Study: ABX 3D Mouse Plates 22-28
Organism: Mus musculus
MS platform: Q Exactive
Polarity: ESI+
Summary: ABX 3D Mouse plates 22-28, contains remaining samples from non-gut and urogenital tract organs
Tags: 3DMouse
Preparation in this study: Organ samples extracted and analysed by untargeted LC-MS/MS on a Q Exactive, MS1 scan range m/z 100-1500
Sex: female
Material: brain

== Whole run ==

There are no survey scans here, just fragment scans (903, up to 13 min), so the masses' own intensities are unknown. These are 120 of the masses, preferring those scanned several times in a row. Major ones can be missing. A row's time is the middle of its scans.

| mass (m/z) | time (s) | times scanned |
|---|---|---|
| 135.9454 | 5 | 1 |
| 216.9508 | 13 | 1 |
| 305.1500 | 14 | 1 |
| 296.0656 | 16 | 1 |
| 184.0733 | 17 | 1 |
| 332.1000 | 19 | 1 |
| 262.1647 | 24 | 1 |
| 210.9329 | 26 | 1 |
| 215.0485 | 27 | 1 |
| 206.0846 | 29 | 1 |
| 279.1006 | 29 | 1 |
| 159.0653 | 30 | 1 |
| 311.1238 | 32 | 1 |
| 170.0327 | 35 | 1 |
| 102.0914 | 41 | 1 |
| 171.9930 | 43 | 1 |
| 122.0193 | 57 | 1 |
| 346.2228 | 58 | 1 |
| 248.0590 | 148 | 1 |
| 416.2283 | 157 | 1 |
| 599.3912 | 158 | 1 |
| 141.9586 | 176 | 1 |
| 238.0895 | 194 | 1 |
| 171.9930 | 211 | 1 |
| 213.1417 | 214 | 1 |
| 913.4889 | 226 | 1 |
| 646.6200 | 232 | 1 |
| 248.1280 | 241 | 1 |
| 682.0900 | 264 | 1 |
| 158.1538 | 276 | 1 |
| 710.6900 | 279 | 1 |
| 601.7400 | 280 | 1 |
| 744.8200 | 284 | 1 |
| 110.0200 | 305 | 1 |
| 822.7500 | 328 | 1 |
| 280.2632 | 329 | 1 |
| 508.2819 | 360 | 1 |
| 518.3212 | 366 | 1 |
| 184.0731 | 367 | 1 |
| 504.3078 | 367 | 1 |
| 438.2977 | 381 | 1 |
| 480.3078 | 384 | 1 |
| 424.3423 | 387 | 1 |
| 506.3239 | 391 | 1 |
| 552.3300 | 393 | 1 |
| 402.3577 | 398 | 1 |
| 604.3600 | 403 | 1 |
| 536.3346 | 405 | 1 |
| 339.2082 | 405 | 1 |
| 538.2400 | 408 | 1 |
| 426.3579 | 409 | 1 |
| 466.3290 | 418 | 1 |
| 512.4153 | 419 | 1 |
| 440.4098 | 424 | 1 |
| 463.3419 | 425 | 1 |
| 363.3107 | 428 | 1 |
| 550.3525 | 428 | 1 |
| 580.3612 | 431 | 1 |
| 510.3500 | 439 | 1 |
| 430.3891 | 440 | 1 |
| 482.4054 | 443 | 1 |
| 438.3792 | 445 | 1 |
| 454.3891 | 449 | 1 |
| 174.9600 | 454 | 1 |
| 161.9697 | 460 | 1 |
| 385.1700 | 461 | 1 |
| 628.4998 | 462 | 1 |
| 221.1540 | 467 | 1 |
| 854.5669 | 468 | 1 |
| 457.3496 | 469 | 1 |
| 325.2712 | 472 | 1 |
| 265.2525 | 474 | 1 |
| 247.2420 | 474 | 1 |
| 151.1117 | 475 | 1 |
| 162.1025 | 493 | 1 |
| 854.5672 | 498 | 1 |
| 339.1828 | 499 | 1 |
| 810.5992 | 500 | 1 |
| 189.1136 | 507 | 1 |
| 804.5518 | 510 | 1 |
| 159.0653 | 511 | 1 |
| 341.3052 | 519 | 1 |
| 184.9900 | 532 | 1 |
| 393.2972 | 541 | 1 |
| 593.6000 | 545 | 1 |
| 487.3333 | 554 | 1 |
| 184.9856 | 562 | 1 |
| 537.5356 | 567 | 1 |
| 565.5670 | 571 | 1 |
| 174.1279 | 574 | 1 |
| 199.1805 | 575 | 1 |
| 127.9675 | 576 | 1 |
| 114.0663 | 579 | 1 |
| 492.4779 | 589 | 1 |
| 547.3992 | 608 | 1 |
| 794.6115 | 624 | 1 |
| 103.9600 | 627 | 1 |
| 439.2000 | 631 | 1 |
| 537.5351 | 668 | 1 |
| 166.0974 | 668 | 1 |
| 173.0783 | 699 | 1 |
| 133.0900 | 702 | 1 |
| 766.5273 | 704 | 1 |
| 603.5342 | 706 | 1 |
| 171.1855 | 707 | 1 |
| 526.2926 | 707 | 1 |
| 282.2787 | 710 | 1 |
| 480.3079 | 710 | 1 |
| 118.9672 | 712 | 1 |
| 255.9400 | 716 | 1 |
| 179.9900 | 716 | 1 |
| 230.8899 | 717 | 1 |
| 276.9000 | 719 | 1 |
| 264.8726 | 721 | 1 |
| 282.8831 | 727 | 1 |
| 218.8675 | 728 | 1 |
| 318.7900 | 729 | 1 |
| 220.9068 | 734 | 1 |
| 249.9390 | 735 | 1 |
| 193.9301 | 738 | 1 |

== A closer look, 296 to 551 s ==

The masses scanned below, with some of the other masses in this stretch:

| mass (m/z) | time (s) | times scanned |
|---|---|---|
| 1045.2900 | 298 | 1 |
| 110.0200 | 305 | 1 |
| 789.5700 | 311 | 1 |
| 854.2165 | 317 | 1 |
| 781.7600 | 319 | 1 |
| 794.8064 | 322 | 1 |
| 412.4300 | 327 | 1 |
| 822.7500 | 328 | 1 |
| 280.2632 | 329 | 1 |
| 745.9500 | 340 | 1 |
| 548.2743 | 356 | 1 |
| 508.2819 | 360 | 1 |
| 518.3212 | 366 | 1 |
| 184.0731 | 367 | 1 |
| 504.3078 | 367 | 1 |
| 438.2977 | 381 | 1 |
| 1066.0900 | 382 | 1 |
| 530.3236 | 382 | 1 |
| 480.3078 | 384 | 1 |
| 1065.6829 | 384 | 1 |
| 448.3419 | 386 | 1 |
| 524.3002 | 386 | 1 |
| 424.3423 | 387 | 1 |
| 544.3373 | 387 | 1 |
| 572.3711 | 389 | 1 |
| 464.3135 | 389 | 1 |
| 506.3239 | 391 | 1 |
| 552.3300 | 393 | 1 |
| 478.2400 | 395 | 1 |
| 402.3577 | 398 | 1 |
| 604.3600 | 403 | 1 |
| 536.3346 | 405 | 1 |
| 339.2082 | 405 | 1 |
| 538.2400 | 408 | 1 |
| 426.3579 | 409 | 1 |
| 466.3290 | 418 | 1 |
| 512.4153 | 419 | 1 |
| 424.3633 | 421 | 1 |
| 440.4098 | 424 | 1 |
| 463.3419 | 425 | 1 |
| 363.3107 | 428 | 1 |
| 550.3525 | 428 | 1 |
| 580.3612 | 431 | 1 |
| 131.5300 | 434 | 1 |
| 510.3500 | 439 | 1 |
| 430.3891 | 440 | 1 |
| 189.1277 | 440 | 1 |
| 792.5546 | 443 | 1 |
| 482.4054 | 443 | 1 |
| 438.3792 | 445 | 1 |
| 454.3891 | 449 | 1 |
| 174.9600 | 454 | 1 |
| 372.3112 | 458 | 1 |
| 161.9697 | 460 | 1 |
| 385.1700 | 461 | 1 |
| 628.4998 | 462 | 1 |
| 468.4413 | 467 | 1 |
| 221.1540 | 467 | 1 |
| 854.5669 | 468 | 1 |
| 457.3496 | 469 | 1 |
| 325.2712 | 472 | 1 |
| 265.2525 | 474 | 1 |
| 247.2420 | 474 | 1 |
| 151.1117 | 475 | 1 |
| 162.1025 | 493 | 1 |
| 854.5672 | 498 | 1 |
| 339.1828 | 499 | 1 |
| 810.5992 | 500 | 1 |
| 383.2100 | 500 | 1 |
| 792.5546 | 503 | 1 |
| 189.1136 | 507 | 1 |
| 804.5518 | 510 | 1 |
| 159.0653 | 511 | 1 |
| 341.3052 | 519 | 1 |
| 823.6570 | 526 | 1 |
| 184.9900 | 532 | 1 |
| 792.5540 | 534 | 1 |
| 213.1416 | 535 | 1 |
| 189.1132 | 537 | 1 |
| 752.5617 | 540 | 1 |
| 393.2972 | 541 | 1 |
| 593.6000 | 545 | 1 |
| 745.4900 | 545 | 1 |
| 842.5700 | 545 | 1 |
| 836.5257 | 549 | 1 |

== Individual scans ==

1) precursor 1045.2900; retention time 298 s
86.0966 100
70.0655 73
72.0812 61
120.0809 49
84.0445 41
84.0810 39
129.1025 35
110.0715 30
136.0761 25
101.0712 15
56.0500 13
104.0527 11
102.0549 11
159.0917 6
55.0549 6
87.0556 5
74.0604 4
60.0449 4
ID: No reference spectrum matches. No confident formula. By mass alone: 159.0917 C10H11N2+, 136.0761 C8H10NO+, 129.1025 C6H13N2O+, 120.0809 C8H10N+, 110.0715 C5H8N3+, 102.0549 C4H8NO2+, 101.0712 C4H9N2O+, 87.0556 C3H7N2O+, 86.0966 C5H12N+, 84.0810 C5H10N+, 84.0445 C4H6NO+, 72.0812 C4H10N+, 70.0655 C4H8N+, 56.0500 C3H6N+.

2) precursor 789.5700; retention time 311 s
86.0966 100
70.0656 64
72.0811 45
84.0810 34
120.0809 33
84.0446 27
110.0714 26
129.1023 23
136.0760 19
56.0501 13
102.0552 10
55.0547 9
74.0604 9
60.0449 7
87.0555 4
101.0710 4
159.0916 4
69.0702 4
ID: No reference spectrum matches. No confident formula. By mass alone: 136.0760 C8H10NO+, 129.1023 C6H13N2O+, 120.0809 C8H10N+, 110.0714 C5H8N3+, 102.0552 C4H8NO2+, 86.0966 C5H12N+, 84.0810 C5H10N+, 84.0446 C4H6NO+, 74.0604 C3H8NO+, 72.0811 C4H10N+, 70.0656 C4H8N+, 60.0449 C2H6NO+, 55.0547 C4H7+.

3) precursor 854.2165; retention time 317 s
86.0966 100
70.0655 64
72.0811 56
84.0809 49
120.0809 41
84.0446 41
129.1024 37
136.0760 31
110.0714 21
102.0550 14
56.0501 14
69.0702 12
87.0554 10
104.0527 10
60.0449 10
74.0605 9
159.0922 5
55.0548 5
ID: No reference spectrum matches. No confident formula. By mass alone: 159.0922 C10H11N2+, 136.0760 C8H10NO+, 129.1024 C6H13N2O+, 120.0809 C8H10N+, 110.0714 C5H8N3+, 102.0550 C4H8NO2+, 87.0554 C3H7N2O+, 86.0966 C5H12N+, 84.0809 C5H10N+, 84.0446 C4H6NO+, 74.0605 C3H8NO+, 72.0811 C4H10N+, 70.0655 C4H8N+, 69.0702 C5H9+, 60.0449 C2H6NO+.

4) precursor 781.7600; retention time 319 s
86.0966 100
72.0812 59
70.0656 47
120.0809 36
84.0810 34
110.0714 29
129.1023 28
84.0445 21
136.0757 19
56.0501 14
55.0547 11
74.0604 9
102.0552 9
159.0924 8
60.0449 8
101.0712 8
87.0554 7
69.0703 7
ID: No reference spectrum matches. No confident formula. By mass alone: 136.0757 C8H10NO+, 129.1023 C6H13N2O+, 120.0809 C8H10N+, 110.0714 C5H8N3+, 102.0552 C4H8NO2+, 101.0712 C4H9N2O+, 87.0554 C3H7N2O+, 86.0966 C5H12N+, 84.0810 C5H10N+, 84.0445 C4H6NO+, 74.0604 C3H8NO+, 72.0812 C4H10N+, 70.0656 C4H8N+, 69.0703 C5H9+, 60.0449 C2H6NO+, 56.0501 C3H6N+, 55.0547 C4H7+.

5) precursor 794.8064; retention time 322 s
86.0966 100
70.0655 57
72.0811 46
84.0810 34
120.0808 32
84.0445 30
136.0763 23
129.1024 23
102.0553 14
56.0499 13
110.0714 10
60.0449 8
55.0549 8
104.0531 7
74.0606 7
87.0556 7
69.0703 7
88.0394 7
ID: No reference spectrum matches. No confident formula. By mass alone: 136.0763 C8H10NO+, 129.1024 C6H13N2O+, 120.0808 C8H10N+, 110.0714 C5H8N3+, 102.0553 C4H8NO2+, 88.0394 C3H6NO2+, 87.0556 C3H7N2O+, 86.0966 C5H12N+, 84.0810 C5H10N+, 84.0445 C4H6NO+, 74.0606 C3H8NO+, 72.0811 C4H10N+, 70.0655 C4H8N+, 69.0703 C5H9+, 60.0449 C2H6NO+, 56.0499 C3H6N+.

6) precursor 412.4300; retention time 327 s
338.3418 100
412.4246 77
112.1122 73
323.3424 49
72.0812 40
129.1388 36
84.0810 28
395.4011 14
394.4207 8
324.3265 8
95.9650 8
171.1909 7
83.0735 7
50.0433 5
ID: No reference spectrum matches. No confident formula. By mass alone: 129.1388 C7H17N2+, 112.1122 C7H14N+, 84.0810 C5H10N+, 72.0812 C4H10N+.

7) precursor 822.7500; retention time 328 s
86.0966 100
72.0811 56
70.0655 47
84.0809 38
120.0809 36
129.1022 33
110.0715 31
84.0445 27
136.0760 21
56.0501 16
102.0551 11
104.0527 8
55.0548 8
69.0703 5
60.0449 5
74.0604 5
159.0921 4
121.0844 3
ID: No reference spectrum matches. No confident formula. By mass alone: 136.0760 C8H10NO+, 129.1022 C6H13N2O+, 120.0809 C8H10N+, 110.0715 C5H8N3+, 102.0551 C4H8NO2+, 86.0966 C5H12N+, 84.0809 C5H10N+, 84.0445 C4H6NO+, 72.0811 C4H10N+, 70.0655 C4H8N+, 55.0548 C4H7+.

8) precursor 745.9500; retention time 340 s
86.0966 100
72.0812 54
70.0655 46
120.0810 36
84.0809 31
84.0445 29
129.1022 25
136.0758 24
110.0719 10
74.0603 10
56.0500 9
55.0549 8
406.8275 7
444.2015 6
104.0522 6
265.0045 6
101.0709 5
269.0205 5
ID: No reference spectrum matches. No confident formula. By mass alone: 136.0758 C8H10NO+, 129.1022 C6H13N2O+, 120.0810 C8H10N+, 110.0719 C5H8N3+, 101.0709 C4H9N2O+, 86.0966 C5H12N+, 84.0809 C5H10N+, 84.0445 C4H6NO+, 74.0603 C3H8NO+, 72.0812 C4H10N+, 70.0655 C4H8N+, 56.0500 C3H6N+.

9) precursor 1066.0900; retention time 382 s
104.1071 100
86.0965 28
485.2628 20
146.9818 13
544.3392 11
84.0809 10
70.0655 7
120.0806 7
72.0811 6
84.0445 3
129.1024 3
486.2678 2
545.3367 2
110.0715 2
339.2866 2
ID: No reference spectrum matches. No confident formula. By mass alone: 120.0806 C8H10N+, 104.1071 C5H14NO+, 86.0965 C5H12N+, 84.0809 C5H10N+, 72.0811 C4H10N+, 70.0655 C4H8N+.

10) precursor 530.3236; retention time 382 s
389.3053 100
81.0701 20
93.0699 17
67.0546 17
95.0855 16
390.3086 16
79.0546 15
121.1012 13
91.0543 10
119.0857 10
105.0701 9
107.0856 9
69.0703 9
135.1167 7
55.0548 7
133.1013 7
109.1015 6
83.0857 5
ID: [M+H]+ of LPE 22:4, C27H48NO7P (rule-based lipid annotation).
Assigned peaks:
  55.0548 = C4H7+
  67.0546 = C5H7+
  69.0703 = C5H9+
  79.0546 = C6H7+
  81.0701 = C6H9+
  83.0857 = C6H11+
  91.0543 = C7H7+
  93.0699 = C7H9+
  95.0855 = C7H11+
  105.0701 = C8H9+
  107.0856 = C8H11+
  109.1015 = C8H13+
  119.0857 = C9H11+
  121.1012 = C9H13+
  133.1013 = C10H13+
  135.1167 = C10H15+
  389.3053 = C25H41O3+ loss of C2H8NO4P

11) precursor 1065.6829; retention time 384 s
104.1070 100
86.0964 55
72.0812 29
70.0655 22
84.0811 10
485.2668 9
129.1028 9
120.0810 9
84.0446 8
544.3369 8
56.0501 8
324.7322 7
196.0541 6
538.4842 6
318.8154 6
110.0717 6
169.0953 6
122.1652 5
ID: Composition C52H104N2NaO14P2+; not identified further. Likely class: Glycerophospholipids.
Assigned peaks:
  56.0501 = C3H6N+
  70.0655 = C4H8N+
  72.0812 = C4H10N+
  84.0446 = C4H6NO+
  84.0811 = C5H10N+
  86.0964 = C5H12N+
  104.1070 = C5H14NO+
  120.0810 = C8H10N+
  129.1028 = C6H13N2O+
  169.0953 = C6H14N2NaO2+

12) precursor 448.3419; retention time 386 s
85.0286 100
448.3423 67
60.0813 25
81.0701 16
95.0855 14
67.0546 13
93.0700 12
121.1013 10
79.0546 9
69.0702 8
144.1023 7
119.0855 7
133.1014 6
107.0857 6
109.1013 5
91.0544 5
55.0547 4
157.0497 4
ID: C27H45NO4, seen as [M+H]+: CAR 20:4. (acylcarnitine).
Assigned peaks:
  55.0547 = C4H7+
  60.0813 = C3H10N+
  67.0546 = C5H7+
  69.0702 = C5H9+
  79.0546 = C6H7+
  81.0701 = C6H9+
  85.0286 = C4H5O2+
  91.0544 = C7H7+
  93.0700 = C7H9+
  95.0855 = C7H11+
  107.0857 = C8H11+
  109.1013 = C8H13+
  119.0855 = C9H11+
  121.1013 = C9H13+
  133.1014 = C10H13+
  144.1023 = C7H14NO2+
  157.0497 = C7H9O4+
  448.3423 = precursor

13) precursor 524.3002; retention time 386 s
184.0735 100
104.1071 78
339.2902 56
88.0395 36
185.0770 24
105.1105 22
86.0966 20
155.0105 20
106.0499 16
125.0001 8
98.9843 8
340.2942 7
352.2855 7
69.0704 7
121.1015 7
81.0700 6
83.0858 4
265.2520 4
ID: Lipid LPS 18:1 (C24H46NO9P, [M+H]+); chains and positions are not fixed.
Assigned peaks:
  69.0704 = C5H9+
  81.0700 = C6H9+
  83.0858 = C6H11+
  86.0966 = C5H12N+
  88.0395 = C3H6NO2+
  98.9843 = H4O4P+
  104.1071 = C5H14NO+
  106.0499 = C3H8NO3+
  121.1015 = C9H13+
  125.0001 = C2H6O4P+
  155.0105 = C3H8O5P+
  184.0735 = C5H15NO4P+
  339.2902 = C21H39O3+ loss of C3H8NO6P
  352.2855 = C21H38NO3+ loss of C3H9O6P

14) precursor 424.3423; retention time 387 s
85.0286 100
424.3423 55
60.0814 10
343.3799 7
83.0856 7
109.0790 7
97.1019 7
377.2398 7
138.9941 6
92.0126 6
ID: Composition C25H46NO4+; not identified further. Likely class: Fatty Acyls.
Assigned peaks:
  60.0814 = C3H10N+
  83.0856 = C6H11+
  85.0286 = C4H5O2+
  97.1019 = C7H13+
  424.3423 = precursor

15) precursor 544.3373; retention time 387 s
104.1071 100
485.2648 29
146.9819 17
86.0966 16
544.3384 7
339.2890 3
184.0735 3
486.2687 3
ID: Lipid LPC 18:1 (C26H52NO7P, [M+Na]+), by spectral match. The chain is known only by its carbons and double bonds. Compound class: lysophosphatidylcholine.
Assigned peaks:
  86.0966 = C5H12N+
  104.1071 = C5H14NO+
  146.9819 = C2H5NaO4P+
  339.2890 = C21H39O3+
  485.2648 = C23H43NaO7P+ loss of C3H9N
  544.3384 = precursor

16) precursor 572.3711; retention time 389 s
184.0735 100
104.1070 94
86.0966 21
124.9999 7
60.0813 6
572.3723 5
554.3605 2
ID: Fragments are those of a lysophosphatidylcholine. Mass fits LPC 22:4, C30H54NO7P, as [M+H]+. The chain is known only by its carbons and double bonds.
Assigned peaks:
  60.0813 = C3H10N+
  86.0966 = C5H12N+
  104.1070 = C5H14NO+
  124.9999 = C2H6O4P+
  184.0735 = C5H15NO4P+
  572.3723 = precursor

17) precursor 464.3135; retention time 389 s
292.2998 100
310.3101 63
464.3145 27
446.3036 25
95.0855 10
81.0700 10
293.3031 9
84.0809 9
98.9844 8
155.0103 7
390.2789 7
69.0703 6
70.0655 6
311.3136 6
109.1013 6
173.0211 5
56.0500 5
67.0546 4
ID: Ion C23H47NO6P+, likely [M+H]+ of C23H46NO6P; structure open. Likely class: Glycerophospholipids.
Chance of each structure for C23H46NO6P [M+H]+:
  CCCCCC=CCC=CCCCCCCCCNCCOP(=O)(O)OCC(O)CO (in silico) 13%
  not listed 87%
Assigned peaks:
  56.0500 = C3H6N+
  67.0546 = C5H7+
  69.0703 = C5H9+
  70.0655 = C4H8N+
  81.0700 = C6H9+
  84.0809 = C5H10N+
  95.0855 = C7H11+
  98.9844 = H4O4P+
  109.1013 = C8H13+
  155.0103 = C3H8O5P+
  173.0211 = C3H10O6P+
  292.2998 = C20H38N+ loss of C3H9O6P
  310.3101 = C20H40NO+ loss of C3H7O5P
  446.3036 = C23H45NO5P+ loss of H2O
  464.3145 = precursor

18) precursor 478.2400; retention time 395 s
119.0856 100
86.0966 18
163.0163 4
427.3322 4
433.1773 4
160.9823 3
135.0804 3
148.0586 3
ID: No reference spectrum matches. No confident formula. By mass alone: 119.0856 C9H11+, 86.0966 C5H12N+.

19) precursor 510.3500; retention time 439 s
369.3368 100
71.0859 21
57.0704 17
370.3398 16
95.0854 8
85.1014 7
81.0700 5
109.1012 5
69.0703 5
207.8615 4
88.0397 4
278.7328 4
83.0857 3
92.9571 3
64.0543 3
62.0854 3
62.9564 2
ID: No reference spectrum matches. No confident formula. By mass alone: 109.1012 C8H13+, 95.0854 C7H11+, 85.1014 C6H13+, 81.0700 C6H9+, 71.0859 C5H11+, 57.0704 C4H9+.

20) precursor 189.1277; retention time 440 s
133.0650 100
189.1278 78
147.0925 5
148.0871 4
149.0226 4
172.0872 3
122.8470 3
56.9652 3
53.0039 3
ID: Ion C13H17O+, likely [M+H]+ of C13H16O; structure open. A better scan would help confirm this.
Assigned peaks:
  133.0650 = C9H9O+ loss of C4H8
  189.1278 = precursor

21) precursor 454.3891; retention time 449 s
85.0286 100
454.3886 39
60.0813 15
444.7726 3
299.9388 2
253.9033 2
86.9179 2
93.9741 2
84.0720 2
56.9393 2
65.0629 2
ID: Tentative composition C27H52NO4+.
Assigned peaks:
  60.0813 = C3H10N+
  85.0286 = C4H5O2+
  454.3886 = precursor

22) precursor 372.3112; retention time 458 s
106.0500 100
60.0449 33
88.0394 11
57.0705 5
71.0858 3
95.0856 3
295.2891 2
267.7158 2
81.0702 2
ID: Level 3: related to the [M+H]+ ion of a known compound, CCCCCCCCCCCCCCCCCC(=O)NC(C(=O)O)C(C)O, with -CH2 (-14.0157 Da). So [M+H]+ of C21H41NO4. Most simply one CH2 fewer (demethylated form or lower homolog), position undetermined.
Assigned peaks:
  57.0705 = C4H9+
  60.0449 = C2H6NO+
  71.0858 = C5H11+
  81.0702 = C6H9+
  88.0394 = C3H6NO2+
  95.0856 = C7H11+
  106.0500 = C3H8NO3+

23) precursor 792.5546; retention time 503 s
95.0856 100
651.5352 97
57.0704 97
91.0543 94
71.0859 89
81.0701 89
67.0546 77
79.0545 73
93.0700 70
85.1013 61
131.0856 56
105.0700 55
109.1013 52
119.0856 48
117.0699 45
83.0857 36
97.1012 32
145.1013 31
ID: Composition C45H79NO8P+; not identified further. Likely class: Glycerophospholipids.
Assigned peaks:
  57.0704 = C4H9+
  67.0546 = C5H7+
  71.0859 = C5H11+
  79.0545 = C6H7+
  81.0701 = C6H9+
  83.0857 = C6H11+
  85.1013 = C6H13+
  91.0543 = C7H7+
  93.0700 = C7H9+
  95.0856 = C7H11+
  97.1012 = C7H13+
  105.0700 = C8H9+
  109.1013 = C8H13+
  117.0699 = C9H9+
  119.0856 = C9H11+
  131.0856 = C10H11+
  145.1013 = C11H13+
  651.5352 = C43H71O4+ loss of C2H8NO4P

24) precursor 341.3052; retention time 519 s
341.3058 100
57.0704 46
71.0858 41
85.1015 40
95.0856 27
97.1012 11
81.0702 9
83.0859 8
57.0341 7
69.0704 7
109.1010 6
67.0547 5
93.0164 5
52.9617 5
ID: Composition C21H41O3+; not identified further. Likely class: Glycerolipids.
Assigned peaks:
  57.0341 = C3H5O+
  57.0704 = C4H9+
  67.0547 = C5H7+
  69.0704 = C5H9+
  71.0858 = C5H11+
  81.0702 = C6H9+
  83.0859 = C6H11+
  85.1015 = C6H13+
  95.0856 = C7H11+
  97.1012 = C7H13+
  109.1010 = C8H13+
  341.3058 = precursor

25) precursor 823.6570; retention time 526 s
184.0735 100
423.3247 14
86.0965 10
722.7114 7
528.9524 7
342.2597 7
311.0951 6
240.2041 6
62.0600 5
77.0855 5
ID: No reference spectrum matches. No confident formula. By mass alone: 86.0965 C5H12N+, 62.0600 C2H8NO+.

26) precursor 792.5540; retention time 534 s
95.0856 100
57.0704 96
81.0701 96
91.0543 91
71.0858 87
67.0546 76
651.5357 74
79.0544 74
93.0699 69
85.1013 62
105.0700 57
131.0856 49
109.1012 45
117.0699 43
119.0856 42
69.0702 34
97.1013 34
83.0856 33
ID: Composition C45H79NO8P+; not identified further. Likely class: Glycerophospholipids.
Assigned peaks:
  57.0704 = C4H9+
  67.0546 = C5H7+
  69.0702 = C5H9+
  71.0858 = C5H11+
  79.0544 = C6H7+
  81.0701 = C6H9+
  83.0856 = C6H11+
  85.1013 = C6H13+
  91.0543 = C7H7+
  93.0699 = C7H9+
  95.0856 = C7H11+
  97.1013 = C7H13+
  105.0700 = C8H9+
  109.1012 = C8H13+
  117.0699 = C9H9+
  119.0856 = C9H11+
  131.0856 = C10H11+
  651.5357 = C43H71O4+ loss of C2H8NO4P

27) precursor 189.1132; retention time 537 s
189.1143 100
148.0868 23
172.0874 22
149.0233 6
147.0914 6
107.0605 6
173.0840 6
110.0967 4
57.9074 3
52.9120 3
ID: Composition C10H13N4+; not identified further.
Assigned peaks:
  107.0605 = C6H7N2+ loss of C4H6N2
  147.0914 = C9H11N2+ loss of CH2N2
  148.0868 = C8H10N3+ loss of C2H3N
  172.0874 = C10H10N3+ loss of NH3
  189.1143 = precursor

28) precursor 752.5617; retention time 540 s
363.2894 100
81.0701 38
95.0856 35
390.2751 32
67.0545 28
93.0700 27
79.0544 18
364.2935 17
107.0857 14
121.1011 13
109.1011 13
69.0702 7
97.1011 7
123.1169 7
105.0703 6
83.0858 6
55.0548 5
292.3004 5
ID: Composition C43H79NO7P+; not identified further. Likely class: Glycerophospholipids.
Assigned peaks:
  55.0548 = C4H7+
  67.0545 = C5H7+
  69.0702 = C5H9+
  79.0544 = C6H7+
  81.0701 = C6H9+
  83.0858 = C6H11+
  93.0700 = C7H9+
  95.0856 = C7H11+
  97.1011 = C7H13+
  105.0703 = C8H9+
  107.0857 = C8H11+
  109.1011 = C8H13+
  121.1011 = C9H13+
  123.1169 = C9H15+
  292.3004 = C20H38N+
  363.2894 = C23H39O3+

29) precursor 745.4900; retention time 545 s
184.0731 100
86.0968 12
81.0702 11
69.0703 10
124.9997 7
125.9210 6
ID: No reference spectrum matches. Formula candidates: C35H75N2O10P2+ 0.12. By mass alone: 86.0968 C5H12N+, 81.0702 C6H9+, 69.0703 C5H9+.

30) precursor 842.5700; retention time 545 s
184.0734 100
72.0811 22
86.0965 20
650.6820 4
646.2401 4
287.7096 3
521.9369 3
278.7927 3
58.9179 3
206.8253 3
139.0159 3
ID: The ion is best explained as C49H81NO8P+.
Assigned peaks:
  72.0811 = C4H10N+
  86.0965 = C5H12N+
  184.0734 = C5H15NO4P+

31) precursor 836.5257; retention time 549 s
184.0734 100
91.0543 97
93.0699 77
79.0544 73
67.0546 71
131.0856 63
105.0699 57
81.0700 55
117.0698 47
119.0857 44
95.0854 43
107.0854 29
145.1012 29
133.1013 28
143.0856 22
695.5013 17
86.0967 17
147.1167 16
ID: Composition C49H75NO8P+; not identified further. Likely class: Glycerophospholipids.
Assigned peaks:
  67.0546 = C5H7+
  79.0544 = C6H7+
  81.0700 = C6H9+
  86.0967 = C5H12N+
  91.0543 = C7H7+
  93.0699 = C7H9+
  95.0854 = C7H11+
  105.0699 = C8H9+
  107.0854 = C8H11+
  117.0698 = C9H9+
  119.0857 = C9H11+
  131.0856 = C10H11+
  133.1013 = C10H13+
  143.0856 = C11H11+
  145.1012 = C11H13+
  147.1167 = C11H15+
  184.0734 = C5H15NO4P+

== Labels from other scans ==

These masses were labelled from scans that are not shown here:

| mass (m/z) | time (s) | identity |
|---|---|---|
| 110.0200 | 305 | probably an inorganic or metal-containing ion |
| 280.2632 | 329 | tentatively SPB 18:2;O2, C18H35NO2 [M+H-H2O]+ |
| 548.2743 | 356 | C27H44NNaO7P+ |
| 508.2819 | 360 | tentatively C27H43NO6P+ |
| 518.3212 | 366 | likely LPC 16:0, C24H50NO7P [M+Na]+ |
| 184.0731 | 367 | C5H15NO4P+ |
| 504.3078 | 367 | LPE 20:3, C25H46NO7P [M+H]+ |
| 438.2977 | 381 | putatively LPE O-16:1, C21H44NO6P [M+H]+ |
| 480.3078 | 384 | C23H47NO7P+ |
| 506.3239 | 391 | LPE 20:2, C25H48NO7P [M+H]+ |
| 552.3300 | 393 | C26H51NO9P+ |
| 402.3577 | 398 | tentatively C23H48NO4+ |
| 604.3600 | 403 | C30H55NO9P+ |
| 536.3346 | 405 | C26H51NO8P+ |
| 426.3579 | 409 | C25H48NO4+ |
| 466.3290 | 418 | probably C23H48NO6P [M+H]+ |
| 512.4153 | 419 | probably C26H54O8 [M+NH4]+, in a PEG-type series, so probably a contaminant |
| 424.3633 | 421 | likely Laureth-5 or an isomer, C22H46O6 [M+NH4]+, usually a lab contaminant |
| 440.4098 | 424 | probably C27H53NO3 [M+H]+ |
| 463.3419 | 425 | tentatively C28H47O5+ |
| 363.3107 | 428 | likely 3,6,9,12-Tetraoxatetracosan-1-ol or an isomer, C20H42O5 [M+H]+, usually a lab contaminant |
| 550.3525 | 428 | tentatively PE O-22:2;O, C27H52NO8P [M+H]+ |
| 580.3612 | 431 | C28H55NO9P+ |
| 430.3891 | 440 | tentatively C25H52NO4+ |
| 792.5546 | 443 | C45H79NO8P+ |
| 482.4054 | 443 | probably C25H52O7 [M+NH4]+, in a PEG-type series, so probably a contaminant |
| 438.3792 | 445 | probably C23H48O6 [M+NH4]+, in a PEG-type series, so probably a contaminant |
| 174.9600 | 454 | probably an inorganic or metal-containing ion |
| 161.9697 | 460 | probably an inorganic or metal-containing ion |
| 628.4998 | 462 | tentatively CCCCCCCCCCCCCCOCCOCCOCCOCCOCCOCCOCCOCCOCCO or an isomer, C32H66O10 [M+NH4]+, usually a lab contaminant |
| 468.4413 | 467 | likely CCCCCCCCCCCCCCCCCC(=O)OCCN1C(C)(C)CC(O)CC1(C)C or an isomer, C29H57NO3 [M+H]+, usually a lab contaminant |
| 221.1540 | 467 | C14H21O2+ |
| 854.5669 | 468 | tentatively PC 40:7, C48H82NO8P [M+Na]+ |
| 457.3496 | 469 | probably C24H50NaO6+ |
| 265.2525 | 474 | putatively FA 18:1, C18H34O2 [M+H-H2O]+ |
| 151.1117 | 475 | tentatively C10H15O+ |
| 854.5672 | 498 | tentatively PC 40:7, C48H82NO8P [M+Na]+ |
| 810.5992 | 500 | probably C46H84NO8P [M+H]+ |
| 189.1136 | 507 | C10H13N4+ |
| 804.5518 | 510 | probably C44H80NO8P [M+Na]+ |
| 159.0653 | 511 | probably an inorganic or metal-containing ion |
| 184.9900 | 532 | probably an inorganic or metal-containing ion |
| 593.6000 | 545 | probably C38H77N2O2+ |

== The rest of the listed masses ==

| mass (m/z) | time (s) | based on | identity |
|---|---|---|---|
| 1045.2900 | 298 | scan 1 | no label |
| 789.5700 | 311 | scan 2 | no label |
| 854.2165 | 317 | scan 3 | no label |
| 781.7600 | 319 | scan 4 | no label |
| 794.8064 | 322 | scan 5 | no label |
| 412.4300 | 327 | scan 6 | no label |
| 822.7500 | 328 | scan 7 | no label |
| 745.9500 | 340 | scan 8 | no label |
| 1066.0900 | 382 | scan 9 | no label |
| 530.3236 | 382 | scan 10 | LPE 22:4, C27H48NO7P [M+H]+ |
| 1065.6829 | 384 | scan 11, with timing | probably [2M+Na]+ of the molecule that gives 544.3373 (putatively LPC 18:1) |
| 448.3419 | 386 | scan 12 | putatively CAR 20:4, C27H45NO4 [M+H]+ |
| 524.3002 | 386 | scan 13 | LPS 18:1, C24H46NO9P [M+H]+ |
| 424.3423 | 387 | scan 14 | C25H46NO4+ |
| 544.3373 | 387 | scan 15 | putatively LPC 18:1, C26H52NO7P [M+Na]+ |
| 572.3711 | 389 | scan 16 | LPC 22:4, C30H54NO7P [M+H]+ |
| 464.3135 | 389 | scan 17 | probably C23H46NO6P [M+H]+ |
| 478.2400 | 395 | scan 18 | no label |
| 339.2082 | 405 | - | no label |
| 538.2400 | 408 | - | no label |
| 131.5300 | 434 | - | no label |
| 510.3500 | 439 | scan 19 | no label |
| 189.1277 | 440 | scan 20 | probably C13H16O [M+H]+ |
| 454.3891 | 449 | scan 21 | tentatively C27H52NO4+ |
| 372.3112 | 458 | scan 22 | probably C21H41NO4 [M+H]+ |
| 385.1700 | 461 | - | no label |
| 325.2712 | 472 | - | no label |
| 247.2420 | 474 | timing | probably [M+H-2H2O]+ of the molecule that gives 265.2525 (putatively FA 18:1) |
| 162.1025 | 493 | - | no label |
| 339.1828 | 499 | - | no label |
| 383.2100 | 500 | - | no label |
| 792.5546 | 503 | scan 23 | C45H79NO8P+ |
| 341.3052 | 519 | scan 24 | C21H41O3+ |
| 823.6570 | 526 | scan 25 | no label |
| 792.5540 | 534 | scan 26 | C45H79NO8P+ |
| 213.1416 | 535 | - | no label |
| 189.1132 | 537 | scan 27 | C10H13N4+ |
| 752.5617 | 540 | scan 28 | C43H79NO7P+ |
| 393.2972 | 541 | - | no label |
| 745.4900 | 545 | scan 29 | no label |
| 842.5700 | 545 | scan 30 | C49H81NO8P+ |
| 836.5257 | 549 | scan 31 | C49H75NO8P+ |

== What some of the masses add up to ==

- At 387 s, 2 masses probably come from one molecule, putatively LPC 18:1 (C26H52NO7P): 544.3373 [M+Na]+ and 1065.6829 [2M+Na]+.
- At 474 s, 2 masses probably come from one molecule, putatively FA 18:1 (C18H34O2): 265.2525 [M+H-H2O]+ and 247.2420 [M+H-2H2O]+.